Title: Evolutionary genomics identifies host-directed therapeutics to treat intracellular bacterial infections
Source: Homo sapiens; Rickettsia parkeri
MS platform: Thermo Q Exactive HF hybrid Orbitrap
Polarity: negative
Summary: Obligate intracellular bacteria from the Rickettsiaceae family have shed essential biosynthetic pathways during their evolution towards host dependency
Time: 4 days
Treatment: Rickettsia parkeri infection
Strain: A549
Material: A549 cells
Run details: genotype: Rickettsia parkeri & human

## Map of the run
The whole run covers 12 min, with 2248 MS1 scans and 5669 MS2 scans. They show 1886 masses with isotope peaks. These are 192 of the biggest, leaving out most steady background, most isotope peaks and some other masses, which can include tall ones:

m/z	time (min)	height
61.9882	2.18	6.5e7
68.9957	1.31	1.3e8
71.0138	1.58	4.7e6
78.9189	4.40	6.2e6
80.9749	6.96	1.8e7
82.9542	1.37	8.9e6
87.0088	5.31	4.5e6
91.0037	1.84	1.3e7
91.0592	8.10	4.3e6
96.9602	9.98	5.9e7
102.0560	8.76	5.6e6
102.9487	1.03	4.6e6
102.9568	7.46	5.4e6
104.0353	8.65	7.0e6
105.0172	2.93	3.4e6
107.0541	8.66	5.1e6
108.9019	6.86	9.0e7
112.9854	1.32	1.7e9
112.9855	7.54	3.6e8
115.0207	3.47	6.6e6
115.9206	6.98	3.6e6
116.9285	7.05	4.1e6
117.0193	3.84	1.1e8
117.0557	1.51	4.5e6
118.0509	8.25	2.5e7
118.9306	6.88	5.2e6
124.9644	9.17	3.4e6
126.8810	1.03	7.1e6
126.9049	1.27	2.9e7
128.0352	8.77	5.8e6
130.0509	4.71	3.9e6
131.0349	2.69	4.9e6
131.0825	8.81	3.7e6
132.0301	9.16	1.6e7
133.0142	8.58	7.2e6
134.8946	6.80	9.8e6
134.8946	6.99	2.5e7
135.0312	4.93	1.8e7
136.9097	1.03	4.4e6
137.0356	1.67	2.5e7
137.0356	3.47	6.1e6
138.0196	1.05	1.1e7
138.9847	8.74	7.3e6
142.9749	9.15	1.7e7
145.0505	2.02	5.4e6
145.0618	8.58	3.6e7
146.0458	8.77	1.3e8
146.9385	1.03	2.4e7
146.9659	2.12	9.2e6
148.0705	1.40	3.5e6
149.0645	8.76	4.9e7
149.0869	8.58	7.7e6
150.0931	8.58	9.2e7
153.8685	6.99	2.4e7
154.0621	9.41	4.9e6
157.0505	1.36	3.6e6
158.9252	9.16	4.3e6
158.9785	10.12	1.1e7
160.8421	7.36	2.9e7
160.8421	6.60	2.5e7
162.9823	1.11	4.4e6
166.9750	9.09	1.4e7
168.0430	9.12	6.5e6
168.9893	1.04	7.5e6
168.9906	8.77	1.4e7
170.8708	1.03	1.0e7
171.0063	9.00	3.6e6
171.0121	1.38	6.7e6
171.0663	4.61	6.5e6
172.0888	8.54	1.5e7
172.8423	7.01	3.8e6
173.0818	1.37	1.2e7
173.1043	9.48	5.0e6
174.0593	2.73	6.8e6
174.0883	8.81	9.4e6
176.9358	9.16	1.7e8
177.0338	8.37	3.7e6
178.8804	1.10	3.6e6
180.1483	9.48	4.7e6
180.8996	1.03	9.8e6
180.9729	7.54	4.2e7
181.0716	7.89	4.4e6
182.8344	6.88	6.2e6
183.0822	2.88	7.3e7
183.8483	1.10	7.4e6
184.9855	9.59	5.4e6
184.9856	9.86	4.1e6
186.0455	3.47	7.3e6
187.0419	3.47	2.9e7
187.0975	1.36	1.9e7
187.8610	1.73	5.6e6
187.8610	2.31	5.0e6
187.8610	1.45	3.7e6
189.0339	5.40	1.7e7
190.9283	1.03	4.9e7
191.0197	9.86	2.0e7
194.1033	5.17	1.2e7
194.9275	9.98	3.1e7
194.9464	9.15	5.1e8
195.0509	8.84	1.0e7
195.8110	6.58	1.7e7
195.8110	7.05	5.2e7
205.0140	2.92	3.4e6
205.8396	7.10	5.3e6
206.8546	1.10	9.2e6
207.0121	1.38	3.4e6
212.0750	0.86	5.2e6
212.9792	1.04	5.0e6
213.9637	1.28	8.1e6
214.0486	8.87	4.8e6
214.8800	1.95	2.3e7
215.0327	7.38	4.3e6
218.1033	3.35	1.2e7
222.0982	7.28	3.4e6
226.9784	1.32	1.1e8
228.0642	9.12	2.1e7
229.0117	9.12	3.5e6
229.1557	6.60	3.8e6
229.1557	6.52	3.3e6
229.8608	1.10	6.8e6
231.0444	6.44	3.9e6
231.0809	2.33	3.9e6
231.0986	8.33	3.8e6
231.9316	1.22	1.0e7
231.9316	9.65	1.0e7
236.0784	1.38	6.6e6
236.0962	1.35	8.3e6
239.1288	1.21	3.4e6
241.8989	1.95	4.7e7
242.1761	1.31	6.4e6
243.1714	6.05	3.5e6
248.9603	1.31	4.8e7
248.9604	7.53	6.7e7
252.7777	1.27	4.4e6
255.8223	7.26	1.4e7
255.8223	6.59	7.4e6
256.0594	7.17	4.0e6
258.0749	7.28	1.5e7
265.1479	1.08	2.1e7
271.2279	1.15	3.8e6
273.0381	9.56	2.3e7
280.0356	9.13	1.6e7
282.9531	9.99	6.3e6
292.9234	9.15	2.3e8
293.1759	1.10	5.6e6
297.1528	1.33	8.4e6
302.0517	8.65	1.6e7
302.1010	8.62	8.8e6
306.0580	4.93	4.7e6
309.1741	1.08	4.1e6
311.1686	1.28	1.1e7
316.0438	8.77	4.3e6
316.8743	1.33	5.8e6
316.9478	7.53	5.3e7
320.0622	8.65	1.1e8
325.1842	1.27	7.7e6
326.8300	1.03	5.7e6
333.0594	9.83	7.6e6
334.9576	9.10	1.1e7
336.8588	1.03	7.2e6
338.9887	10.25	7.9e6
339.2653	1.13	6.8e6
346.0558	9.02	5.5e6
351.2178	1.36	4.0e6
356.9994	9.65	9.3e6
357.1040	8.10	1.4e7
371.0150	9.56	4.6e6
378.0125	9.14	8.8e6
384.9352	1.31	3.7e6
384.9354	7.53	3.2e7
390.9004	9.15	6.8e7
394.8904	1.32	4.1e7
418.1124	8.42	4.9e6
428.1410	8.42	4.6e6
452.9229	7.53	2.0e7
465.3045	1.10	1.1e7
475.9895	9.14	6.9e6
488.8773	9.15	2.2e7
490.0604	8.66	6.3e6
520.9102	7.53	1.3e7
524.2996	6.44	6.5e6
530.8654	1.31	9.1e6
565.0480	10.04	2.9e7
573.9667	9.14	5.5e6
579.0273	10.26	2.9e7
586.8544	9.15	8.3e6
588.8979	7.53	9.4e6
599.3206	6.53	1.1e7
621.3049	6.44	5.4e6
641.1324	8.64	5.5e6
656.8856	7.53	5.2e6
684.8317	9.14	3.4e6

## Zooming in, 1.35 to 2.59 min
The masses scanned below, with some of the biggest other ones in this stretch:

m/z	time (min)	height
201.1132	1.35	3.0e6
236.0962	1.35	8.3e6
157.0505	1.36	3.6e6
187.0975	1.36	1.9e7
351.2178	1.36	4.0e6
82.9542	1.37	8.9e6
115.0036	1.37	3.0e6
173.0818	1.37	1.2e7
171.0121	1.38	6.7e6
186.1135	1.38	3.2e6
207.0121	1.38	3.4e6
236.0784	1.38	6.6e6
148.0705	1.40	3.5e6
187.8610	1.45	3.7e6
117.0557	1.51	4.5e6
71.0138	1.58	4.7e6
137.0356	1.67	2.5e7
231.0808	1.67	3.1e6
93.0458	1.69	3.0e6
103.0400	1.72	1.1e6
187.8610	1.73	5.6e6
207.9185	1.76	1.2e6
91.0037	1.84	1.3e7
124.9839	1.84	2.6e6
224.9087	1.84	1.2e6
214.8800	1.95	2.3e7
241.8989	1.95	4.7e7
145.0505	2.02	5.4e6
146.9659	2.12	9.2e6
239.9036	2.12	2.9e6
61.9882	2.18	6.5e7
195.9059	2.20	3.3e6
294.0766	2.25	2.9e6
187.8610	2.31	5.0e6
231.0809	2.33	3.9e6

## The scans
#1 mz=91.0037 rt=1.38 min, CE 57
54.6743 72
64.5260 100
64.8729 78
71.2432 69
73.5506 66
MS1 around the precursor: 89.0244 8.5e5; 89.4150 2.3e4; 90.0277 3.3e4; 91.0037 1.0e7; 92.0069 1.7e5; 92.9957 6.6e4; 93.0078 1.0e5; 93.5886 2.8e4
Ion formula probably C2H3O4-. This scan alone may not settle the call. Some main peaks are unassigned, so the spectrum may be mixed.

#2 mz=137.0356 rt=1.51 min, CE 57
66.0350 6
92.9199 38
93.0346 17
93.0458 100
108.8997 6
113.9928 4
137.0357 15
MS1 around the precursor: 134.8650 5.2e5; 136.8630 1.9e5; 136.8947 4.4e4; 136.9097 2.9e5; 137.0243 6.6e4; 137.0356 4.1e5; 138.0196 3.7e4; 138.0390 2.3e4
C6H5N2O2-; most likely C6H6N2O2 as [M-H]-. No structure assigned.
Ranked candidates for C6H6N2O2 [M-H]-:
Urocanic acid, O=C(O)C=Cc1cnc[nH]1, p=17%
1H-1,3-diazepine-7-carboxylic acid, O=C(O)C1=CC=CN=CN1, p=4%
2-aminonicotinic acid, Nc1ncccc1C(=O)O, p=3%
something else, p=76%
Assigned peaks:
137.0357: C6H5N2O2- precursor
93.0458: C5H5N2- (loss of CO2)
66.0350: C4H4N- (loss of C2HNO2)

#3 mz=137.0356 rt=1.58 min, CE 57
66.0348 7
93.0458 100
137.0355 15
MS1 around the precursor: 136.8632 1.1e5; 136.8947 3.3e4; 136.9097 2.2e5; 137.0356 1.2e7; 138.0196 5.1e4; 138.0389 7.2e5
C6H5N2O2-; most likely C6H6N2O2 as [M-H]-. No structure assigned.
Ranked candidates for C6H6N2O2 [M-H]-:
Urocanic acid, O=C(O)C=Cc1cnc[nH]1, p=22%
2-aminonicotinic acid, Nc1ncccc1C(=O)O, p=6%
2-(2H-pyrimidin-5-ylidene)acetic acid, O=C(O)C=C1C=NCN=C1, p=5%
1H-1,4-diazepine-2-carboxylic acid, O=C(O)C1=CN=CC=CN1, p=4%
something else, p=63%
Assigned peaks:
137.0355: C6H5N2O2- precursor
93.0458: C5H5N2- (loss of CO2)
66.0348: C4H4N- (loss of C2HNO2)

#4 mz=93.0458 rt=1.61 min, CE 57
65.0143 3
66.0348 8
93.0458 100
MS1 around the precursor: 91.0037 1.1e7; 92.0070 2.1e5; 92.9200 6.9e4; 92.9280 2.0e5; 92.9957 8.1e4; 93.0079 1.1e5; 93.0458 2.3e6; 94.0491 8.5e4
Appears at about the same time as scan 3, which has this ion among its fragments, so it may be a piece formed before the scan. Without that clue: C5H5N2-; most likely C5H6N2 as [M-H]-. No structure assigned.
Assigned peaks:
93.0458: C5H5N2- precursor
66.0348: C4H4N- (loss of HCN)
65.0143: C3HN2- (loss of C2H4)

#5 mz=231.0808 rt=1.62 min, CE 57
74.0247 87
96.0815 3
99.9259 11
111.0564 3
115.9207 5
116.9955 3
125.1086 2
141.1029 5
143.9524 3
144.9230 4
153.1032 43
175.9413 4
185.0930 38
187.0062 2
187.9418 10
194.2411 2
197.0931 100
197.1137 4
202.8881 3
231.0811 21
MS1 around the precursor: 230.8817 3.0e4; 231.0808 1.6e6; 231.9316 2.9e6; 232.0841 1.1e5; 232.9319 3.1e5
C9H15N2O3S-; most likely C9H16N2O3S as [M-H]-. No structure assigned.
Ranked candidates for C9H16N2O3S [M-H]-:
CCCC1NC(C(=O)NCC(=O)O)CS1 (in silico), p=9%
CC(C)C1NC(C(=O)NCC(=O)O)CS1 (in silico), p=5%
something else, p=86%
Assigned peaks:
231.0811: C9H15N2O3S- precursor
197.0931: C9H13N2O3- (loss of H2S)
185.0930: C8H13N2O3- (loss of CH2S)
153.1032: C8H13N2O- (loss of CH2O2S)
141.1029: C7H13N2O- (loss of C2H2O2S)
74.0247: C2H4NO2- (loss of C7H11NOS)

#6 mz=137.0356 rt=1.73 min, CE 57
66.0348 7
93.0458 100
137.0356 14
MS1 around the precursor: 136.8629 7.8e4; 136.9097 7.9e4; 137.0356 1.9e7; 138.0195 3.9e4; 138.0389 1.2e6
C6H5N2O2-; most likely C6H6N2O2 as [M-H]-. No structure assigned.
Ranked candidates for C6H6N2O2 [M-H]-:
2-aminonicotinic acid, Nc1ncccc1C(=O)O, p=31%
Urocanic acid, O=C(O)C=Cc1cnc[nH]1, p=9%
6-aminonicotinic acid, Nc1ccc(C(=O)O)cn1, p=6%
something else, p=54%
Assigned peaks:
137.0356: C6H5N2O2- precursor
93.0458: C5H5N2- (loss of CO2)
66.0348: C4H4N- (loss of C2HNO2)

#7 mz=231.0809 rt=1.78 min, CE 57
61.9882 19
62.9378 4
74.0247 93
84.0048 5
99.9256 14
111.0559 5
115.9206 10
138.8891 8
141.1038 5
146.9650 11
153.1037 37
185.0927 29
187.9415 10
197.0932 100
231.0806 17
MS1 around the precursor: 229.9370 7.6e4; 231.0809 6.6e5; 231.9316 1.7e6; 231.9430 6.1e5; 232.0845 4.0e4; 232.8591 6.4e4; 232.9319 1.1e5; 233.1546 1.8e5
Composition C9H15N2O3S-; not identified further.
Assigned peaks:
231.0806: C9H15N2O3S- precursor
197.0932: C9H13N2O3- (loss of H2S)
185.0927: C8H13N2O3- (loss of CH2S)
153.1037: C8H13N2O- (loss of CH2O2S)
141.1038: C7H13N2O- (loss of C2H2O2S)
111.0559: C5H7N2O- (loss of C4H8O2S)
74.0247: C2H4NO2- (loss of C7H11NOS)

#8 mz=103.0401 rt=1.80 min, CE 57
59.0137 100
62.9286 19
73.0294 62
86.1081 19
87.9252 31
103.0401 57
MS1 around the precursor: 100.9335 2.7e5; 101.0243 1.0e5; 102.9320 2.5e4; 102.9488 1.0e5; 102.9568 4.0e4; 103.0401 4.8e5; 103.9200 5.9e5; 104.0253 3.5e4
Composition C4H7O3-; not identified further.
Assigned peaks:
103.0401: C4H7O3- precursor
73.0294: C3H5O2- (loss of CH2O)
59.0137: C2H3O2- (loss of C2H4O)

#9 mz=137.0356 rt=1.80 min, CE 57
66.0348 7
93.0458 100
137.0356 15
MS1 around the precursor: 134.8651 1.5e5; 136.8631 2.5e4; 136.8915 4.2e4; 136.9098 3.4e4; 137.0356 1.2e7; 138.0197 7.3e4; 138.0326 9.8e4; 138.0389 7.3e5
C6H5N2O2-; most likely C6H6N2O2 as [M-H]-. No structure assigned.
Ranked candidates for C6H6N2O2 [M-H]-:
2-aminonicotinic acid, Nc1ncccc1C(=O)O, p=31%
Urocanic acid, O=C(O)C=Cc1cnc[nH]1, p=9%
6-aminonicotinic acid, Nc1ccc(C(=O)O)cn1, p=6%
something else, p=54%
Assigned peaks:
137.0356: C6H5N2O2- precursor
93.0458: C5H5N2- (loss of CO2)
66.0348: C4H4N- (loss of C2HNO2)

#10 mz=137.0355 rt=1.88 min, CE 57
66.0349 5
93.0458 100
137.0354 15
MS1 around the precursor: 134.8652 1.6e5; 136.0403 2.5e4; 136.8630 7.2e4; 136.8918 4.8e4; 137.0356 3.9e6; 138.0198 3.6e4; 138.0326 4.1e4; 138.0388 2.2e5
C6H5N2O2-; most likely C6H6N2O2 as [M-H]-. No structure assigned.
Ranked candidates for C6H6N2O2 [M-H]-:
2-aminonicotinic acid, Nc1ncccc1C(=O)O, p=31%
6-aminonicotinic acid, Nc1ccc(C(=O)O)cn1, p=6%
Urocanic acid, O=C(O)C=Cc1cnc[nH]1, p=5%
something else, p=58%
Assigned peaks:
137.0354: C6H5N2O2- precursor
93.0458: C5H5N2- (loss of CO2)
66.0349: C4H4N- (loss of C2HNO2)

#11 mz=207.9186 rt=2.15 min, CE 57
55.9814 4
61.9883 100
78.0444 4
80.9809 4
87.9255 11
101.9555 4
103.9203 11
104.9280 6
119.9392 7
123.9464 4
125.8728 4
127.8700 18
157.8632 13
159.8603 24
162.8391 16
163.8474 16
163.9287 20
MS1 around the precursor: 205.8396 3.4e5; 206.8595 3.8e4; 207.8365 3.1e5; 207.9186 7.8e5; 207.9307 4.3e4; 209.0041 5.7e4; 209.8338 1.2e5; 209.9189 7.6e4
Likely inorganic or metal-containing ion.

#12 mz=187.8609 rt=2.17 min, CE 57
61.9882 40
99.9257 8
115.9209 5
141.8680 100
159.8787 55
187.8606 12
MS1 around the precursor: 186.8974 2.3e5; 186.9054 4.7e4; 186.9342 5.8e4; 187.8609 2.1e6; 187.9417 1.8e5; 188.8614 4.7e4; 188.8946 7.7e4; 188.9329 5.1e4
Likely inorganic or metal-containing ion.

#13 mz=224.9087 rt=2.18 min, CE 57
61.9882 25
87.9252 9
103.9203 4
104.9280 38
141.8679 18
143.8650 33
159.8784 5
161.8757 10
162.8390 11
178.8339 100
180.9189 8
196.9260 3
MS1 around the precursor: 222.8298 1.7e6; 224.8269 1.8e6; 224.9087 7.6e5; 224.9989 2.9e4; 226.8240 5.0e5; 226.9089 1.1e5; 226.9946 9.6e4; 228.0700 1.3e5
Likely inorganic or metal-containing ion. The spectrum may be mixed.

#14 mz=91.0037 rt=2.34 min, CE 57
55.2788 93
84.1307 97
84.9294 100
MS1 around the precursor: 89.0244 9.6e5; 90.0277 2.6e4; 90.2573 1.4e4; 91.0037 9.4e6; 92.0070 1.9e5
Ion formula probably C2H3O4-. This scan alone may not settle the call. Some main peaks are unassigned, so the spectrum may be mixed.

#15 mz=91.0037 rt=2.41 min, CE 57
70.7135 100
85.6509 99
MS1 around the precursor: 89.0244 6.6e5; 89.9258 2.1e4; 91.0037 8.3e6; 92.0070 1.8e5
Ion formula probably C2H3O4-. This scan alone may not settle the call. Some main peaks are unassigned, so the spectrum may be mixed.

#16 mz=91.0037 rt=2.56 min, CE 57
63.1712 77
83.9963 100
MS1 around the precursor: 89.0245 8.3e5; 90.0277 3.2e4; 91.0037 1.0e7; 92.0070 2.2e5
Ion formula probably C2H3O4-. This scan alone may not settle the call. Some main peaks are unassigned, so the spectrum may be mixed.

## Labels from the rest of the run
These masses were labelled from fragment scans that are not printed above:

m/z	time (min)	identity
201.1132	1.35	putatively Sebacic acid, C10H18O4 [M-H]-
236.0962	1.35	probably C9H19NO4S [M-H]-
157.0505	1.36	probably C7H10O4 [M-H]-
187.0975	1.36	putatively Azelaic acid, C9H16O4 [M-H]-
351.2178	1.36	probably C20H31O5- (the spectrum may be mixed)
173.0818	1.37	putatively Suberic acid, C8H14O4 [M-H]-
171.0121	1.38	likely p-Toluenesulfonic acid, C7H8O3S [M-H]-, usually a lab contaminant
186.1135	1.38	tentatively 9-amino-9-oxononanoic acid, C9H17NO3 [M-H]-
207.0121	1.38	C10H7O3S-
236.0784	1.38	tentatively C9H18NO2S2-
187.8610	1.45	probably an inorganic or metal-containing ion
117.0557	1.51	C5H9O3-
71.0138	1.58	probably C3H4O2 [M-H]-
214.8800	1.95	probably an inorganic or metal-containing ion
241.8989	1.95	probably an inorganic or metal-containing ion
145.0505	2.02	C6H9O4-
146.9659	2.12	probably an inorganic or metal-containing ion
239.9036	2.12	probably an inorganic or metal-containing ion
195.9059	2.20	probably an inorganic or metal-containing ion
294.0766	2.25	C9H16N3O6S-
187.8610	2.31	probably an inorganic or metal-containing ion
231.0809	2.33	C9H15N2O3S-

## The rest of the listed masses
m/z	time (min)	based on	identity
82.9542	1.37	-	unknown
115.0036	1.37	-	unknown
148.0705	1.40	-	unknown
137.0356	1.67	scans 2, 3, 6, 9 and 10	probably C6H6N2O2 [M-H]-
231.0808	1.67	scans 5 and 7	probably C9H16N2O3S [M-H]-
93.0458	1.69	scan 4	probably C5H6N2 [M-H]-
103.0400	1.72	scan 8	C4H7O3-
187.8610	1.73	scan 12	probably an inorganic or metal-containing ion
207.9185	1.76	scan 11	probably an inorganic or metal-containing ion
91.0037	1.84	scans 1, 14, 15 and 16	tentatively C2H3O4- (the spectrum may be mixed)
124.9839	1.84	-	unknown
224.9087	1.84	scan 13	probably an inorganic or metal-containing ion
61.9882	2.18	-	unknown